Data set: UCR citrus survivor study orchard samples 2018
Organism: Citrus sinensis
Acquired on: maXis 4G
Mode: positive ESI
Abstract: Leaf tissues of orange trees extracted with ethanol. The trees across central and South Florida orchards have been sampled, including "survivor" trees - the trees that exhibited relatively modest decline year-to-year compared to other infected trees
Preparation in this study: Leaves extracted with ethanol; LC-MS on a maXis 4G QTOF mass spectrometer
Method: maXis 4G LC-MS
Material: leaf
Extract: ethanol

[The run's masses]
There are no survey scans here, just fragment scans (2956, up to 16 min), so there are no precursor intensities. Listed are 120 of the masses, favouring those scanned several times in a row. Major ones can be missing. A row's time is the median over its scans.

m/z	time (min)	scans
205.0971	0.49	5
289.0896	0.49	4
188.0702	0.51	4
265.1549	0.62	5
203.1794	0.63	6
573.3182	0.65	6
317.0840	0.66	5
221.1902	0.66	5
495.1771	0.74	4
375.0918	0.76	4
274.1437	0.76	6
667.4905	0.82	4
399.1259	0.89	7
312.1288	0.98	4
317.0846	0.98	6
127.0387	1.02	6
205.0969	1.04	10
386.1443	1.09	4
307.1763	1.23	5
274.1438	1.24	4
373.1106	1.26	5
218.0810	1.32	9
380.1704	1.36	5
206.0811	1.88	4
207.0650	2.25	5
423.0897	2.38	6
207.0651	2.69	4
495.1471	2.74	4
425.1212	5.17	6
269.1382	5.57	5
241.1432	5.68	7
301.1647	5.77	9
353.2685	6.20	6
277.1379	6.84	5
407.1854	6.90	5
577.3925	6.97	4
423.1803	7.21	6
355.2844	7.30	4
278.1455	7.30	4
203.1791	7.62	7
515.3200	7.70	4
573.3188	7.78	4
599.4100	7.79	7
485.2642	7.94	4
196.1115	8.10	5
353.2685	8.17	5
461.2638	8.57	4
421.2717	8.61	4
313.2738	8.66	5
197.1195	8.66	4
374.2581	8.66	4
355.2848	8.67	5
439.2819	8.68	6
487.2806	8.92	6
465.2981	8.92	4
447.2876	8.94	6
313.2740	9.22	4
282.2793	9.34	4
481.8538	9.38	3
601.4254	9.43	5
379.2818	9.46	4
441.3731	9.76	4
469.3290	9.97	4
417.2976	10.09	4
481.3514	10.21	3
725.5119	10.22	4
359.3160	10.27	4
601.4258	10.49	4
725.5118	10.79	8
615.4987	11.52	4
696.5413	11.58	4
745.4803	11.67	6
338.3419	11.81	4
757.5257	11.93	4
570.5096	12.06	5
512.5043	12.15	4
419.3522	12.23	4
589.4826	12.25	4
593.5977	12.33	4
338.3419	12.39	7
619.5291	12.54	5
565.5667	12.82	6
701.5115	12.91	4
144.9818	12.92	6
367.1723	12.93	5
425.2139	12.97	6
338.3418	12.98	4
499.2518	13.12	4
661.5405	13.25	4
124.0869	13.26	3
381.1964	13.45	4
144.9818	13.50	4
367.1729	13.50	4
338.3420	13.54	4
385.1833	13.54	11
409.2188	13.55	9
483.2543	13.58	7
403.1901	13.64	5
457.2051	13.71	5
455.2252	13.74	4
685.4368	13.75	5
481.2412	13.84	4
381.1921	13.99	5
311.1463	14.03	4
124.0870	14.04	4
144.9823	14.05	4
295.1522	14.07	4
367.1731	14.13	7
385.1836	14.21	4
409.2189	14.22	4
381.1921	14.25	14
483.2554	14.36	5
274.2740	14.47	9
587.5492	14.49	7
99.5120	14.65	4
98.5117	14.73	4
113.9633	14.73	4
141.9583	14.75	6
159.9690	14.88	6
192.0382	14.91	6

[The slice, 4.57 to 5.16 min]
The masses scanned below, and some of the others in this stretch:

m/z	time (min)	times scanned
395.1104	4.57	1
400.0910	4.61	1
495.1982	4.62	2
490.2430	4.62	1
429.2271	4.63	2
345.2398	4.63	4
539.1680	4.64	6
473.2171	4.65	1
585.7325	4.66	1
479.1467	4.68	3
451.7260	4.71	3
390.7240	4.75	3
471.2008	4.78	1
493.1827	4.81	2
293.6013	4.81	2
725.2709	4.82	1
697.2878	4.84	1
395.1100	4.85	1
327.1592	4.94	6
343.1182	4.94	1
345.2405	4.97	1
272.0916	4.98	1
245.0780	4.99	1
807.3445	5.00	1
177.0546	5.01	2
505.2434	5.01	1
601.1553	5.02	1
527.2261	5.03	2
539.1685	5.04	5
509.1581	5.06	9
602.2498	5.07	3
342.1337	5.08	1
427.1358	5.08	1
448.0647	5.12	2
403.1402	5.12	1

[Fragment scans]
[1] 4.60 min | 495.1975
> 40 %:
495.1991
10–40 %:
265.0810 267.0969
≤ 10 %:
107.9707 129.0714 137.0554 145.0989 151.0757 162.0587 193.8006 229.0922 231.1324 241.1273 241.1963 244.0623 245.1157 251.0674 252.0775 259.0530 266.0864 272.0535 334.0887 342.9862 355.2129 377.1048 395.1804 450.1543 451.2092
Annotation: Ion formula probably C26H32NaO8+. This ion alone may not settle the call.

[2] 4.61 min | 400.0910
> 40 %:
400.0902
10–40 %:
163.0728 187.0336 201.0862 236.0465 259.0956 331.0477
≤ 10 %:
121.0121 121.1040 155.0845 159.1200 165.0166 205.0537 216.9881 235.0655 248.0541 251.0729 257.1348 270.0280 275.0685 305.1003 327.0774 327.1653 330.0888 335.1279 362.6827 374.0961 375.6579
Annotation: Small ions: 155.0845 C12H11+.

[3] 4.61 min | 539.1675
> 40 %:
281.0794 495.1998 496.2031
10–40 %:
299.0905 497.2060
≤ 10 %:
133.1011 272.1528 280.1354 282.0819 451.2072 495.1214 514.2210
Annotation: The ion is C30H28NaO8+. Some main peaks are unassigned, so the spectrum may be mixed.

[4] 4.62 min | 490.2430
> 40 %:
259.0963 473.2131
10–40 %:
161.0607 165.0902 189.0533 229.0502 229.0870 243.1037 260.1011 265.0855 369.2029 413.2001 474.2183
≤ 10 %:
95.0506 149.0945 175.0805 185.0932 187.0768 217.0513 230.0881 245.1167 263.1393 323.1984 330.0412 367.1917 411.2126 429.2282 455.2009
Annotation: Ion formula probably C26H36NO8+. This scan alone may not settle the call.

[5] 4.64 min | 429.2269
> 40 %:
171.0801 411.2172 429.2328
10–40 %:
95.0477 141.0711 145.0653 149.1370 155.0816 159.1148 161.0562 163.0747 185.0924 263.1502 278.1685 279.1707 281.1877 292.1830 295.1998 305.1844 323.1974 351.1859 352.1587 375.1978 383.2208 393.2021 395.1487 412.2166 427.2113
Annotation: Precursor loses H2O to 411.2172, CH2O2 to 383.2208.

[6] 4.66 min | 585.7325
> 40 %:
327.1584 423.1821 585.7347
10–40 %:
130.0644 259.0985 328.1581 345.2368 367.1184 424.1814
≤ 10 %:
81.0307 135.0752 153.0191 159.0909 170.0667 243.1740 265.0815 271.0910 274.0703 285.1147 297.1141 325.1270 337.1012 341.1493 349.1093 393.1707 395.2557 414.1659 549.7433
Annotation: Small ions: 159.0909 C10H11N2+, 130.0644 C9H8N+.

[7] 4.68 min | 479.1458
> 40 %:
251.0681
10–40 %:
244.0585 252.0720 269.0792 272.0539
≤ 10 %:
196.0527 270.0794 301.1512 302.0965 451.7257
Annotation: The ion is C28H24NaO6+. This scan alone may not settle the call. Estimated probability 0.92.
Peak assignments:
  m/z 251.0681 C14H12NaO3+

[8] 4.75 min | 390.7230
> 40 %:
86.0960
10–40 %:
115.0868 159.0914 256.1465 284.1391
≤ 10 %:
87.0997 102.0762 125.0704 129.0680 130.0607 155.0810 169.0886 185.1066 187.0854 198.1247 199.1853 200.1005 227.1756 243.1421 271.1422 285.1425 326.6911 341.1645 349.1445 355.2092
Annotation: Small ions: 159.0914 C10H11N2+, 115.0868 C5H11N2O+, 86.0960 C5H12N+.

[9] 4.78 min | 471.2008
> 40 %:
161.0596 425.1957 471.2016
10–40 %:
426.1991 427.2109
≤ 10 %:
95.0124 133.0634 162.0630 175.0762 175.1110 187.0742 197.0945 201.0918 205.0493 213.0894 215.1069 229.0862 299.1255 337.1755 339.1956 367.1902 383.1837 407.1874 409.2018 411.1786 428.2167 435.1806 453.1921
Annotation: [M+H]+ of C26H30O8. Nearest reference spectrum Limonin, CC1(C)OC2CC(=O)OCC23C1CC(=O)C1(C)C3CCC2(C)C(c3ccoc3)OC(=O)C3OC321; the fit is partial, so an isomer is as likely.
Peak assignments:
  m/z 95.0124 C5H3O2+
  m/z 161.0596 C10H9O2+
  m/z 187.0742 C12H11O2+
  m/z 205.0493 C11H9O4+
  m/z 215.1069 C14H15O2+
  m/z 339.1956 C22H27O3+
  m/z 367.1902 C23H27O4+
  m/z 383.1837 C23H27O5+ (C3H4O3 lost)
  m/z 409.2018 C25H29O5+ (CH2O3 lost)
  m/z 411.1786 C24H27O6+ (C2H4O2 lost)
  m/z 425.1957 C25H29O6+ (CH2O2 lost)
  m/z 427.2109 C25H31O6+ (CO2 lost)
  m/z 435.1806 C26H27O6+ (2 H2O lost)
  m/z 453.1921 C26H29O7+ (H2O lost)
  m/z 471.2016 C26H31O8+ (precursor)

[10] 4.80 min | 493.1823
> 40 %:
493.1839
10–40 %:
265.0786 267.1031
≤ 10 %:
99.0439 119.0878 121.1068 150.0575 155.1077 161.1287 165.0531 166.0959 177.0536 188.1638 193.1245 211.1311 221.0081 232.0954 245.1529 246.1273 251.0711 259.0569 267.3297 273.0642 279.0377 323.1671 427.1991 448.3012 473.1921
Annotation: Elutes with scan 9, and together they fit one molecule, C26H30O8, as [M+H]+ there and [M+Na]+ here. The ion is then C26H30NaO8+.

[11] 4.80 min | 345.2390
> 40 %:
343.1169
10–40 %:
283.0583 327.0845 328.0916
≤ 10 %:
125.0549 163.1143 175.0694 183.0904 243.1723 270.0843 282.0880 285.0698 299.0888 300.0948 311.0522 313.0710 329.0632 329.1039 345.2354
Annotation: Ion formula probably C20H34NaO3+. This scan alone may not settle the call. Some main peaks are unassigned, so the spectrum may be mixed.

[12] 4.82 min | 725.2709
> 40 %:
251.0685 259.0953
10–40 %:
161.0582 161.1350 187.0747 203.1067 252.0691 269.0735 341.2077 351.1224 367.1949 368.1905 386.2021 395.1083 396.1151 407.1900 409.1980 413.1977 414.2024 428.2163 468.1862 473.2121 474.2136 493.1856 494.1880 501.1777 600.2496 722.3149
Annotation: Tentative formulas, best first: C28H45N4O18+ 0.12.

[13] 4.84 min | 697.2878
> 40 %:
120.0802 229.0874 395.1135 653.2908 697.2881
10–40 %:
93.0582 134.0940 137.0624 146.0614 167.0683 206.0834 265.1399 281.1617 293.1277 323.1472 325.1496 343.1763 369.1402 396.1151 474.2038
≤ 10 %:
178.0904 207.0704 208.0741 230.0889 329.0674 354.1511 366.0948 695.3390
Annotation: Small ions: 120.0802 C8H10N+.

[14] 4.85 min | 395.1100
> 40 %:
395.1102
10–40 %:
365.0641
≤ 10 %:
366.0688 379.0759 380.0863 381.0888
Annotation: [M+Na]+ of C20H20O7; probably Tangeritin, COc1ccc(-c2cc(=O)c3c(OC)c(OC)c(OC)c(OC)c3o2)cc1 or a near isomer. Estimated probability 0.77. Likely class: Flavonoids.
Peak assignments:
  m/z 365.0641 C18H14NaO7+ (C2H6 lost)
  m/z 380.0863 C19H17NaO7+•
  m/z 395.1102 C20H20NaO7+ (precursor)
Chance of each structure for C20H20O7 [M+Na]+:
  0.34 Tangeritin, COc1ccc(-c2cc(=O)c3c(OC)c(OC)c(OC)c(OC)c3o2)cc1
  0.05 5,6,7,8-tetramethoxy-2-(2-methoxyphenyl)chromen-4-one, COc1ccccc1-c1cc(=O)c2c(OC)c(OC)c(OC)c(OC)c2o1
  0.04 Sinensetin, COc1ccc(-c2cc(=O)c3c(OC)c(OC)c(OC)cc3o2)cc1OC
  0.57 none of these

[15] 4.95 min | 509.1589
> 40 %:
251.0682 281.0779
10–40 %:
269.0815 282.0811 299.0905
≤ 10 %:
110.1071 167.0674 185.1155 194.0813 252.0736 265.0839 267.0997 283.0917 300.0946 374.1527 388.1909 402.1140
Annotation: Ion formula probably C29H26NaO7+. This scan alone may not settle the call. Estimated probability 0.69.
Peak assignments:
  m/z 251.0682 C14H12NaO3+
  m/z 265.0839 C15H14NaO3+
  m/z 269.0815 C16H13O4+
  m/z 281.0779 C15H14NaO4+
  m/z 299.0905 C17H15O5+

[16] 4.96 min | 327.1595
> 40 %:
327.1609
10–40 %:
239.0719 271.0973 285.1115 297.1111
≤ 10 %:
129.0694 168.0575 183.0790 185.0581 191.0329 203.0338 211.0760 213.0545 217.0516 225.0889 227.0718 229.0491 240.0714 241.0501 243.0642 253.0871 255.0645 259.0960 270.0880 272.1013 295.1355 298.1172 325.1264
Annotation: Precursor loses C3H6 to 285.1115, C4H8 to 271.0973, C5H8 to 259.0960. Small ions: 129.0694 C10H9+.

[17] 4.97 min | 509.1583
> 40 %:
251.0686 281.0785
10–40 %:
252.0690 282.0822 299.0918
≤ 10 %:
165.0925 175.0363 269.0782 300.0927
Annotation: Ion C29H26NaO7+, likely [M+Na]+ of C29H26O7; structure open. This scan alone may not settle the call. Estimated probability 0.71.
Peak assignments:
  m/z 269.0782 C14H14NaO4+
  m/z 281.0785 C15H14NaO4+
  m/z 299.0918 C17H15O5+

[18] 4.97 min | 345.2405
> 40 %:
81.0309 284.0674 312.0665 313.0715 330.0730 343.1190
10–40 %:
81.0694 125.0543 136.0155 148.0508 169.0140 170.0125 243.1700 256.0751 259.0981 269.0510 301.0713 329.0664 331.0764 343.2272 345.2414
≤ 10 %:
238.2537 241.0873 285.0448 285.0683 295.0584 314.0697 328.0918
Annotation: The ion is C20H34NaO3+. This scan alone may not settle the call.

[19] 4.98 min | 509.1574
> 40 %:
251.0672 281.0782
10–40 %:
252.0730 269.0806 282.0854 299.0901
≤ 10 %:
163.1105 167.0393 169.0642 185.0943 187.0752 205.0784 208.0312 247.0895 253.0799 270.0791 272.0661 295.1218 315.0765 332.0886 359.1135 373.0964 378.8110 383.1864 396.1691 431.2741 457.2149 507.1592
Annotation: Ion C29H26NaO7+, likely [M+Na]+ of C29H26O7; structure open. This scan alone may not settle the call. Estimated probability 0.79.
Peak assignments:
  m/z 163.1105 C11H15O+
  m/z 169.0642 C12H9O+
  m/z 185.0943 C11H14NaO+
  m/z 187.0752 C12H11O2+
  m/z 251.0672 C14H12NaO3+
  m/z 269.0806 C16H13O4+
  m/z 281.0782 C15H14NaO4+
  m/z 282.0854 C15H15NaO4+•
  m/z 299.0901 C17H15O5+
  m/z 315.0765 C22H12NaO+
  m/z 359.1135 C19H19O7+

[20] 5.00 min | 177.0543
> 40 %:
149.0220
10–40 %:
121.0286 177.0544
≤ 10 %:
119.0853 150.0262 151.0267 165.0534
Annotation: The ion is C10H9O3+. This scan alone may not settle the call.

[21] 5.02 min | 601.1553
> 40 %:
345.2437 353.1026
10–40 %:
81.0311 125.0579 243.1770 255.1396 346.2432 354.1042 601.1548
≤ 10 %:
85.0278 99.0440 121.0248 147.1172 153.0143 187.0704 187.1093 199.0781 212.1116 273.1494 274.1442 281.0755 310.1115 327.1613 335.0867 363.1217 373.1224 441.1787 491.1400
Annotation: Small ions: 147.1172 C11H15+, 99.0440 C5H7O2+.

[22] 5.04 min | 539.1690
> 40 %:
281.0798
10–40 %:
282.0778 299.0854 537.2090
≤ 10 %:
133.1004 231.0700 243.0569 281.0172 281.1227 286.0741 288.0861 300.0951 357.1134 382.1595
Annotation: Ion formula probably C30H28NaO8+. Estimated probability 0.82.
Peak assignments:
  m/z 133.1004 C10H13+
  m/z 281.0798 C17H13O4+

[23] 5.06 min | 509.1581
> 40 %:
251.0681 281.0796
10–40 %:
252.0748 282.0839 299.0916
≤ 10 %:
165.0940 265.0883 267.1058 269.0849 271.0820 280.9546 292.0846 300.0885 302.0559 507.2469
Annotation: Tentative formulas, best first: C23H29N2O9S+ 0.12.

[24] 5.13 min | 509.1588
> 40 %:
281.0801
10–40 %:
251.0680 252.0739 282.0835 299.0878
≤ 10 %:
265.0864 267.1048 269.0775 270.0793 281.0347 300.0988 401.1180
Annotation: Tentative formulas, best first: C23H29N2O9S+ 0.13.

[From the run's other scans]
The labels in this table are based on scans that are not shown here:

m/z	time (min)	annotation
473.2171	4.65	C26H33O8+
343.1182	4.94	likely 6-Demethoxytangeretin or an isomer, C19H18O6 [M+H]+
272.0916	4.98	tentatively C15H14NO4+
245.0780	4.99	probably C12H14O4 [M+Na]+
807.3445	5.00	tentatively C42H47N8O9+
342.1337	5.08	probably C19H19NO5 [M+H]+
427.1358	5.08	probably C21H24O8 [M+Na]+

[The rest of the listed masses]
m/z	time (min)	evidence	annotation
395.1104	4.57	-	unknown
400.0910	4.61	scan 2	unknown
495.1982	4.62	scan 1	tentatively C26H32NaO8+
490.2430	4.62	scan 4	tentatively C26H36NO8+
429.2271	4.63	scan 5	unknown
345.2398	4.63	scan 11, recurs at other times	tentatively C20H34NaO3+ (the spectrum may be mixed) (perhaps background, or a peak's tail)
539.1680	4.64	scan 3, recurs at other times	probably C30H28NaO8+ (the spectrum may be mixed) (perhaps background, or a peak's tail)
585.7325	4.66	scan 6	unknown
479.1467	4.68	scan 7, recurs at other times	probably C28H24NaO6+ (perhaps background, or a peak's tail)
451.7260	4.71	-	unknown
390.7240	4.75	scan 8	unknown
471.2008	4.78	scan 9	tentatively Limonin or an isomer, C26H30O8 [M+H]+
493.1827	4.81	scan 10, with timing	probably [M+Na]+ of the molecule that gives 471.2008 (tentatively Limonin or an isomer)
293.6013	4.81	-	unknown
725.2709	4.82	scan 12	unknown
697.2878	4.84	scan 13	unknown
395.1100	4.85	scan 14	likely Tangeritin or an isomer, C20H20O7 [M+Na]+
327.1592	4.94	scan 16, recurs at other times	unknown (perhaps background, or a peak's tail)
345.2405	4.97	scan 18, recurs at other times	probably C20H34NaO3+ (perhaps background, or a peak's tail)
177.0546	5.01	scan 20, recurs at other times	probably C10H9O3+ (perhaps background, or a peak's tail)
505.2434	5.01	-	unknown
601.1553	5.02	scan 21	unknown
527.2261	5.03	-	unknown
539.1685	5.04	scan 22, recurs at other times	tentatively C30H28NaO8+ (perhaps background, or a peak's tail)
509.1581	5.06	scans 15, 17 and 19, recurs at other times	probably C29H26O7 [M+Na]+ (perhaps background, or a peak's tail)
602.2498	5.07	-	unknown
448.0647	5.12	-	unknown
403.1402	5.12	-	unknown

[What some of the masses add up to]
- At 4.78 min, 2 masses probably come from one molecule, tentatively Limonin or an isomer (C26H30O8): 471.2008 [M+H]+ and 493.1827 [M+Na]+.